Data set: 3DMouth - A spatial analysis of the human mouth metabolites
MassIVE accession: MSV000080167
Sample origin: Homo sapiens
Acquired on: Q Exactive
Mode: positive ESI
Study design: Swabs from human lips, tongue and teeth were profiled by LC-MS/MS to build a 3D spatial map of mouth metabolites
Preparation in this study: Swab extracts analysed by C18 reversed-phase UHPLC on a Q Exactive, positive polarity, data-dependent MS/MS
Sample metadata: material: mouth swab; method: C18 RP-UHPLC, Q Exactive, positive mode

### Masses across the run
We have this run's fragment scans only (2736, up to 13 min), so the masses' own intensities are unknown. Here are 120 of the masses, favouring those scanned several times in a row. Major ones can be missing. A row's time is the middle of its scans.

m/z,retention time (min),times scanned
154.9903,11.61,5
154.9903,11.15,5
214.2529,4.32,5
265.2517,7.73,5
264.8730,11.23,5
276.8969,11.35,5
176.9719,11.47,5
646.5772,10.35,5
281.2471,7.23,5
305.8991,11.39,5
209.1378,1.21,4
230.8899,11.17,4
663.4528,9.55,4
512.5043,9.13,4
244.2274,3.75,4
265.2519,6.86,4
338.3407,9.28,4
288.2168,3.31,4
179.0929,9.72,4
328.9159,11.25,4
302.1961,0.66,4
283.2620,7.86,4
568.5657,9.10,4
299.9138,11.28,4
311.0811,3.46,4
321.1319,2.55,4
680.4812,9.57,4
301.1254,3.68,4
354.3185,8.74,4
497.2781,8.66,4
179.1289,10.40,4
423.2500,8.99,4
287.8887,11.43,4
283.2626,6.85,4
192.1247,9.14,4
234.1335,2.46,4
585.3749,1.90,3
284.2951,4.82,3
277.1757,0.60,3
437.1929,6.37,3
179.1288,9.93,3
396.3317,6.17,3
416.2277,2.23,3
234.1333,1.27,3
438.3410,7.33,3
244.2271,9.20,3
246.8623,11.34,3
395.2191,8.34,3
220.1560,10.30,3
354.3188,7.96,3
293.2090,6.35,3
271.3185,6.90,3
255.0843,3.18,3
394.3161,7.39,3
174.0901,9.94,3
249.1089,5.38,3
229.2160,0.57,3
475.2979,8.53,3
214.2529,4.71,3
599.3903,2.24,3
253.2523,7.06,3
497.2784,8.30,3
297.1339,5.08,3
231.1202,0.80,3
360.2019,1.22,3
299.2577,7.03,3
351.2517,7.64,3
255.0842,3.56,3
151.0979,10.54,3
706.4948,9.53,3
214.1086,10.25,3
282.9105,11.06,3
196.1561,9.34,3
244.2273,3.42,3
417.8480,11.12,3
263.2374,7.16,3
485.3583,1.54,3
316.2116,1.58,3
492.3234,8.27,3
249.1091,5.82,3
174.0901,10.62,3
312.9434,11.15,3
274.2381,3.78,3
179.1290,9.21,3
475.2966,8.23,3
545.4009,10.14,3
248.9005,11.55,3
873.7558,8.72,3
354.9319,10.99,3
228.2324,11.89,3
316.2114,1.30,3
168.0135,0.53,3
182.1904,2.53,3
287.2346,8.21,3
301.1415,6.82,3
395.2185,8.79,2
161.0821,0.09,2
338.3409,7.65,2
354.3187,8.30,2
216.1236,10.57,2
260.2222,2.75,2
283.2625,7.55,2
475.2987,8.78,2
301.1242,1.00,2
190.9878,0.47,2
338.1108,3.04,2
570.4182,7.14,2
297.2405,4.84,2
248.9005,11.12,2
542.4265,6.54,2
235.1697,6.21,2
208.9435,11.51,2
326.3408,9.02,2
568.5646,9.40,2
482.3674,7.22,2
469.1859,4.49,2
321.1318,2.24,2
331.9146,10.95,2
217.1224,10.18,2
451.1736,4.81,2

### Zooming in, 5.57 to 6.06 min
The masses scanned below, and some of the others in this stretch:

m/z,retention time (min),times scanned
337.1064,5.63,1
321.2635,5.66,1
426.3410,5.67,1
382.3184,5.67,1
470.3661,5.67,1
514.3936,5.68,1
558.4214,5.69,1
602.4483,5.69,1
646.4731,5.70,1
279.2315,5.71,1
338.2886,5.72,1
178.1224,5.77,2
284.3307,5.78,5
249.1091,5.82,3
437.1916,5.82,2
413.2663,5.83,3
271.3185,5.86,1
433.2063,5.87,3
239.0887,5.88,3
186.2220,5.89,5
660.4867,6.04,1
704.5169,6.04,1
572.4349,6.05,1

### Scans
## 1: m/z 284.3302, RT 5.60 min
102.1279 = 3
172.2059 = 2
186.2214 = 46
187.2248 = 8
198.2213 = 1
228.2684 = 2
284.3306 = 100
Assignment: Tentative composition C19H42N+. Estimated probability 0.77.
Peaks: 284.3306 = precursor; 228.2684 = C15H34N+ (C4H8 lost); 186.2214 = C12H28N+ (C7H14 lost); 102.1279 = C6H16N+

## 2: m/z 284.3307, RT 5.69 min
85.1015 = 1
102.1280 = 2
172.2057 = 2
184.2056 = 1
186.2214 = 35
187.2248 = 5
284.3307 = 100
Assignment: Tentative composition C19H42N+. Estimated probability 0.77.
Peaks: 284.3307 = precursor; 186.2214 = C12H28N+ (C7H14 lost); 172.2057 = C11H26N+; 102.1280 = C6H16N+

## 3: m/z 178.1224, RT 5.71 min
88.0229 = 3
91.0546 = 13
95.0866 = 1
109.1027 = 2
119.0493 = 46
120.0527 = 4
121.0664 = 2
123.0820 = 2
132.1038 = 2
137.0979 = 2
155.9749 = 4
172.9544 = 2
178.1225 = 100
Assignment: The ion is C11H16NO+. This scan alone may not settle the call. Estimated probability 0.98.
Peaks: 178.1225 = precursor; 137.0979 = C9H13O+ (C2H3N lost); 119.0493 = C8H7O+ (C3H9N lost); 91.0546 = C7H7+ (C4H9NO lost)

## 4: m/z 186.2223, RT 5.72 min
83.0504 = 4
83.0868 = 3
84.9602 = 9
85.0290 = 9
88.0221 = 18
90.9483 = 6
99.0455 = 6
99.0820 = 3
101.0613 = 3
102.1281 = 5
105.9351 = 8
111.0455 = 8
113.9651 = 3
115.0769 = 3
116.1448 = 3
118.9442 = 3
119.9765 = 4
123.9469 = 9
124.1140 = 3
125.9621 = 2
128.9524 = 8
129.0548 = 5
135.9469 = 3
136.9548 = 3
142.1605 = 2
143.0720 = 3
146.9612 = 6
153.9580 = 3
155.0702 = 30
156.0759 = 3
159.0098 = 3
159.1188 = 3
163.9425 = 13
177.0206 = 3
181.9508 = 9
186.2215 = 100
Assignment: Tentative composition C12H28N+. Possibly formed in the source.

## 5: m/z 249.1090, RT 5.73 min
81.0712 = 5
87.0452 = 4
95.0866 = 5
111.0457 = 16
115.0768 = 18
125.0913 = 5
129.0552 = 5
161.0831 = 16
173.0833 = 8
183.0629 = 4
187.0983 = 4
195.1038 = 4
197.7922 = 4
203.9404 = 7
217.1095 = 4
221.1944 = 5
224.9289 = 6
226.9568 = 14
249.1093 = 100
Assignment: Likely formula C12H18O4 ([M+Na]+, ion C12H18NaO4+). This scan alone may not settle the call. Estimated probability 0.83.
Peaks: 249.1093 = precursor; 195.1038 = C11H15O3+ (CH3NaO lost); 187.0983 = C9H15O4+ (C3H3Na lost); 183.0629 = C7H12NaO4+ (C5H6 lost); 161.0831 = C7H13O4+ (C5H5Na lost); 129.0552 = C6H9O3+; 115.0768 = C6H11O2+; 111.0457 = C6H7O2+; 95.0866 = C7H11+; 87.0452 = C4H7O2+; 81.0712 = C6H9+

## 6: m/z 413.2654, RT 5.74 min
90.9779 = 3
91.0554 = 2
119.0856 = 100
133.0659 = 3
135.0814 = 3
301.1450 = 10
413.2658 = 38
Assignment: Tentatively 7alpha-hydroxy-3-oxo-5beta-cholan-24-oate, CC(CCC(=O)O)C1CCC2C3C(O)CC4CC(=O)CCC4(C)C3CCC12C or a related isomer (C24H38O4, [M+Na]+). Estimated probability 0.55.
Structure candidates for C24H38O4 [M+Na]+, most likely first: 7alpha-hydroxy-3-oxo-5beta-cholan-24-oate, CC(CCC(=O)O)C1CCC2C3C(O)CC4CC(=O)CCC4(C)C3CCC12C (0.14); CC(CCC(=O)O)C1CCC2C3CC(=O)C4CC(O)CCC4(C)C3CCC12C (0.14); Apocholic acid, CC(CCC(=O)O)C1CCC2=C3CCC4CC(O)CCC4(C)C3CC(O)C21C (0.13); 3beta-Hydroxy-11-oxo-5beta-cholan-24-oic Acid, CC(CCC(=O)O)C1CCC2C3CCC4CC(O)CCC4(C)C3C(=O)CC12C (0.07); not listed (0.52)
Peaks: 413.2658 = precursor; 301.1450 = C16H22NaO4+; 119.0856 = C9H11+

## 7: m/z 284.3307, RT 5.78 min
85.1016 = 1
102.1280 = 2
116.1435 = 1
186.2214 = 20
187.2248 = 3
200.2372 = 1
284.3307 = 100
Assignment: Tentative composition C19H42N+. Estimated probability 0.77.
Peaks: 284.3307 = precursor; 186.2214 = C12H28N+ (C7H14 lost); 102.1280 = C6H16N+

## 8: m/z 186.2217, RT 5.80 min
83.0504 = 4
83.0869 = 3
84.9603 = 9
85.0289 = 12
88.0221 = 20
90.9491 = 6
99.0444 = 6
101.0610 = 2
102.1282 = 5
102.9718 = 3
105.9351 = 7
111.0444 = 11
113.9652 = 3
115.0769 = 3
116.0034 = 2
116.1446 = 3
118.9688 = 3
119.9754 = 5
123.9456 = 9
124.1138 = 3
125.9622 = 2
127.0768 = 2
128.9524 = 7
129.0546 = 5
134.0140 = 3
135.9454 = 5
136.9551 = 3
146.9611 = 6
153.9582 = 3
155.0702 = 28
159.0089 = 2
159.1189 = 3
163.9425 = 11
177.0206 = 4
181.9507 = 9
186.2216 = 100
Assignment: The ion is C12H28N+. Possibly formed in the source.

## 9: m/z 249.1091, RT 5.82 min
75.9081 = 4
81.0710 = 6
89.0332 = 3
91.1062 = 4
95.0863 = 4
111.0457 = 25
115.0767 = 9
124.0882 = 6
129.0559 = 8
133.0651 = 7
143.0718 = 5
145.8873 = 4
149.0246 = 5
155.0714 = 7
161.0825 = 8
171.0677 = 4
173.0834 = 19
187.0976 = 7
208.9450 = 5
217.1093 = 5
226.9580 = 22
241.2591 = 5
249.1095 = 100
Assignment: Tentative composition C12H18NaO4+. This scan alone may not settle the call. Estimated probability 0.78.
Peaks: 249.1095 = precursor; 187.0976 = C9H15O4+ (C3H3Na lost); 161.0825 = C7H13O4+ (C5H5Na lost); 155.0714 = C8H11O3+ (C4H7NaO lost); 143.0718 = C7H11O3+; 133.0651 = C9H9O+; 129.0559 = C6H9O3+; 115.0767 = C6H11O2+; 111.0457 = C6H7O2+; 95.0863 = C7H11+; 81.0710 = C6H9+

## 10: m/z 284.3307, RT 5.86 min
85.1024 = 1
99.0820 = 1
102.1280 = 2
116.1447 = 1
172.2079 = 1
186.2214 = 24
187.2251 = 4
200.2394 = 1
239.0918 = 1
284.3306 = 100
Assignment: Tentative composition C19H42N+. Estimated probability 0.77.
Peaks: 284.3306 = precursor; 186.2214 = C12H28N+ (C7H14 lost); 102.1280 = C6H16N+

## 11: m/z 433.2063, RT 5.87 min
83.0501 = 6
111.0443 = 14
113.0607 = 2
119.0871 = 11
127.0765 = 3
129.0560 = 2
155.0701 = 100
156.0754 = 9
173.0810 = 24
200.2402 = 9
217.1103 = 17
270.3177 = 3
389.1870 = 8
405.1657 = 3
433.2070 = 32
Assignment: Tentatively 1,4,7,14,17,20-hexaoxacyclohexacosane-8,13,21,26-tetrone, O=C1CCCCC(=O)OCCOCCOC(=O)CCCCC(=O)OCCOCCO1 (C20H32O10, [M+H]+). Estimated probability 0.65.
Structure candidates for C20H32O10 [M+H]+, most likely first: 1,4,7,14,17,20-hexaoxacyclohexacosane-8,13,21,26-tetrone, O=C1CCCCC(=O)OCCOCCOC(=O)CCCCC(=O)OCCOCCO1 (0.65); not listed (0.35)
Peaks: 433.2070 = precursor; 173.0810 = C8H13O4+; 155.0701 = C8H11O3+; 119.0871 = C9H11+; 111.0443 = C6H7O2+; 83.0501 = C5H7O+

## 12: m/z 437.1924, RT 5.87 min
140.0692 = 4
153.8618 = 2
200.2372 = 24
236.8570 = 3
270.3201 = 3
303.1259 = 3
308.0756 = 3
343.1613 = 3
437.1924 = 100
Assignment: Tentative composition C24H30NaO6+. This scan alone may not settle the call.

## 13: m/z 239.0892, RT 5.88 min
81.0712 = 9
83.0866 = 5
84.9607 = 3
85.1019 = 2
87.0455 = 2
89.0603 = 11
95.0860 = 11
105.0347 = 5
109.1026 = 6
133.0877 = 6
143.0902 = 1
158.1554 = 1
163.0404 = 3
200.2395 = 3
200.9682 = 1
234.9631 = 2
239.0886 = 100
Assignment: Tentatively Lactone G (AA-DEG), O=C1CCCCC(=O)OCCOCCO1 (C10H16O5, [M+Na]+). This ion alone may not settle the call. Estimated probability 0.58.
Peaks: 239.0886 = precursor; 133.0877 = C6H13O3+; 109.1026 = C8H13+; 105.0347 = C7H5O+; 95.0860 = C7H11+; 89.0603 = C4H9O2+; 87.0455 = C4H7O2+; 85.1019 = C6H13+; 83.0866 = C6H11+; 81.0712 = C6H9+

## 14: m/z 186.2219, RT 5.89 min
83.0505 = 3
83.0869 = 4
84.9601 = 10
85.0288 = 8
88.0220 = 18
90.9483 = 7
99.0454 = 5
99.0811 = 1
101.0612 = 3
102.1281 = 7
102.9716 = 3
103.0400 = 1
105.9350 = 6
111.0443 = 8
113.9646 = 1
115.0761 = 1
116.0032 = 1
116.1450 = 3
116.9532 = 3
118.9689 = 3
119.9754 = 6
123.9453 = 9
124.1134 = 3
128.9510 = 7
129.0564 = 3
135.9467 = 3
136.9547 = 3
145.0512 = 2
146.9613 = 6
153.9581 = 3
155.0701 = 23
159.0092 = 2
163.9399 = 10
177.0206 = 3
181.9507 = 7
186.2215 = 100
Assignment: Tentative composition C12H28N+. This spectrum alone may not be enough to confirm it.

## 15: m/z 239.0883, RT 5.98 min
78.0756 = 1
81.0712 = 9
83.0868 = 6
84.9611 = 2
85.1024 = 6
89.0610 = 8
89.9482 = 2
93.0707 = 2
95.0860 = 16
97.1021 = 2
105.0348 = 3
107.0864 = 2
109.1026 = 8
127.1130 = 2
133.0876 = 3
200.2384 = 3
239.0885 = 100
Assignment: Tentatively Lactone G (AA-DEG), O=C1CCCCC(=O)OCCOCCO1 (C10H16O5, [M+Na]+). This ion alone may not settle the call. Estimated probability 0.57.
Peaks: 239.0885 = precursor; 133.0876 = C6H13O3+; 127.1130 = C8H15O+; 109.1026 = C8H13+; 107.0864 = C8H11+; 105.0348 = C7H5O+; 97.1021 = C7H13+; 95.0860 = C7H11+; 93.0707 = C7H9+; 89.0610 = C4H9O2+; 85.1024 = C6H13+; 83.0868 = C6H11+; 81.0712 = C6H9+

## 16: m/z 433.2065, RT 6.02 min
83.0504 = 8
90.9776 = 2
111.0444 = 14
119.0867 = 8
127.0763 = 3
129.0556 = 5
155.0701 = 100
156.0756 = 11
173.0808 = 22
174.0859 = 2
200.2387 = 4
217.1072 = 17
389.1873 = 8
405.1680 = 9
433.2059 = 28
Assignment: Tentatively 1,4,7,14,17,20-hexaoxacyclohexacosane-8,13,21,26-tetrone, O=C1CCCCC(=O)OCCOCCOC(=O)CCCCC(=O)OCCOCCO1 (C20H32O10, [M+H]+). Estimated probability 0.65.
Structure candidates for C20H32O10 [M+H]+, most likely first: 1,4,7,14,17,20-hexaoxacyclohexacosane-8,13,21,26-tetrone, O=C1CCCCC(=O)OCCOCCOC(=O)CCCCC(=O)OCCOCCO1 (0.65); not listed (0.35)
Peaks: 433.2059 = precursor; 217.1072 = C10H17O5+; 173.0808 = C8H13O4+; 155.0701 = C8H11O3+; 129.0556 = C6H9O3+; 119.0867 = C9H11+; 111.0444 = C6H7O2+; 83.0504 = C5H7O+

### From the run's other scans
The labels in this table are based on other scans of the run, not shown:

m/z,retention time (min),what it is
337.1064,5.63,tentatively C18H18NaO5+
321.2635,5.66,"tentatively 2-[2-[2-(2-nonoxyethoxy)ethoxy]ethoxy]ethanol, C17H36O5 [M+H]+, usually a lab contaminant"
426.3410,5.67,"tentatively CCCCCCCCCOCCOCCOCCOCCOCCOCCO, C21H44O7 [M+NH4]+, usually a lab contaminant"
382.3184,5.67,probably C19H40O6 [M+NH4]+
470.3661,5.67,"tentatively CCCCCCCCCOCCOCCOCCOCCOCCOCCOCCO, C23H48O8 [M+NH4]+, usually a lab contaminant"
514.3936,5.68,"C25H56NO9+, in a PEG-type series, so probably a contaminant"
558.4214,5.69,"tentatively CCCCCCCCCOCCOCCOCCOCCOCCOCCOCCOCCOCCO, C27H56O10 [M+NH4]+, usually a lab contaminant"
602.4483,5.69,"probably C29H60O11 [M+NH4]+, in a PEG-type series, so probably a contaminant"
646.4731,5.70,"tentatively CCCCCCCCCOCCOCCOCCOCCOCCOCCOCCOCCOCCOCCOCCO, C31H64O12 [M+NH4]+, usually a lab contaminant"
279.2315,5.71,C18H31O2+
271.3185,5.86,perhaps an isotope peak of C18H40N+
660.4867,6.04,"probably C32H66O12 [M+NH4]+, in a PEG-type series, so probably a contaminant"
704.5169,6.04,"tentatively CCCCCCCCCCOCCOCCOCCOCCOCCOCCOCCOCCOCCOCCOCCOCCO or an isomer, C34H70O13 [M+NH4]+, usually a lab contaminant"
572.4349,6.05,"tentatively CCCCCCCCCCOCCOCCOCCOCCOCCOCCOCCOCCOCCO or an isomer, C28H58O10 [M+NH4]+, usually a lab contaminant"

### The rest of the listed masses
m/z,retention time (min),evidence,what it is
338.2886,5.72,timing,"probably [M+NH4]+ of the molecule that gives 321.2635 (C17H36O5), usually a lab contaminant"
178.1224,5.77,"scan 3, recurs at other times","probably C11H16NO+ (perhaps background, or a peak's tail)"
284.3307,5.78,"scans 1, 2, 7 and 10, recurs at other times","tentatively C19H42N+ (perhaps background, or a peak's tail)"
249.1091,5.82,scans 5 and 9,probably C12H18O4 [M+Na]+
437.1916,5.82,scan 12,tentatively C24H30NaO6+
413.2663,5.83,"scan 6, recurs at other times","tentatively 7alpha-hydroxy-3-oxo-5beta-cholan-24-oate or an isomer, C24H38O4 [M+Na]+ (perhaps background, or a peak's tail)"
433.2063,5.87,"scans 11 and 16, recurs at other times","tentatively 1,4,7,14,17,20-hexaoxacyclohexacosane-8,13,21,26-tetrone, C20H32O10 [M+H]+, usually a lab contaminant (perhaps background, or a peak's tail)"
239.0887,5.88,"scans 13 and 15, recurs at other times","tentatively Lactone G (AA-DEG), C10H16O5 [M+Na]+, usually a lab contaminant (perhaps background, or a peak's tail)"
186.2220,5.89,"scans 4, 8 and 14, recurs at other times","tentatively C12H28N+ (perhaps background, or a peak's tail)"

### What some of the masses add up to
- At 5.66 min, 2 masses probably come from one molecule, tentatively 2-[2-[2-(2-nonoxyethoxy)ethoxy]ethoxy]ethanol (C17H36O5), usually a lab contaminant: 321.2635 [M+H]+ and 338.2886 [M+NH4]+.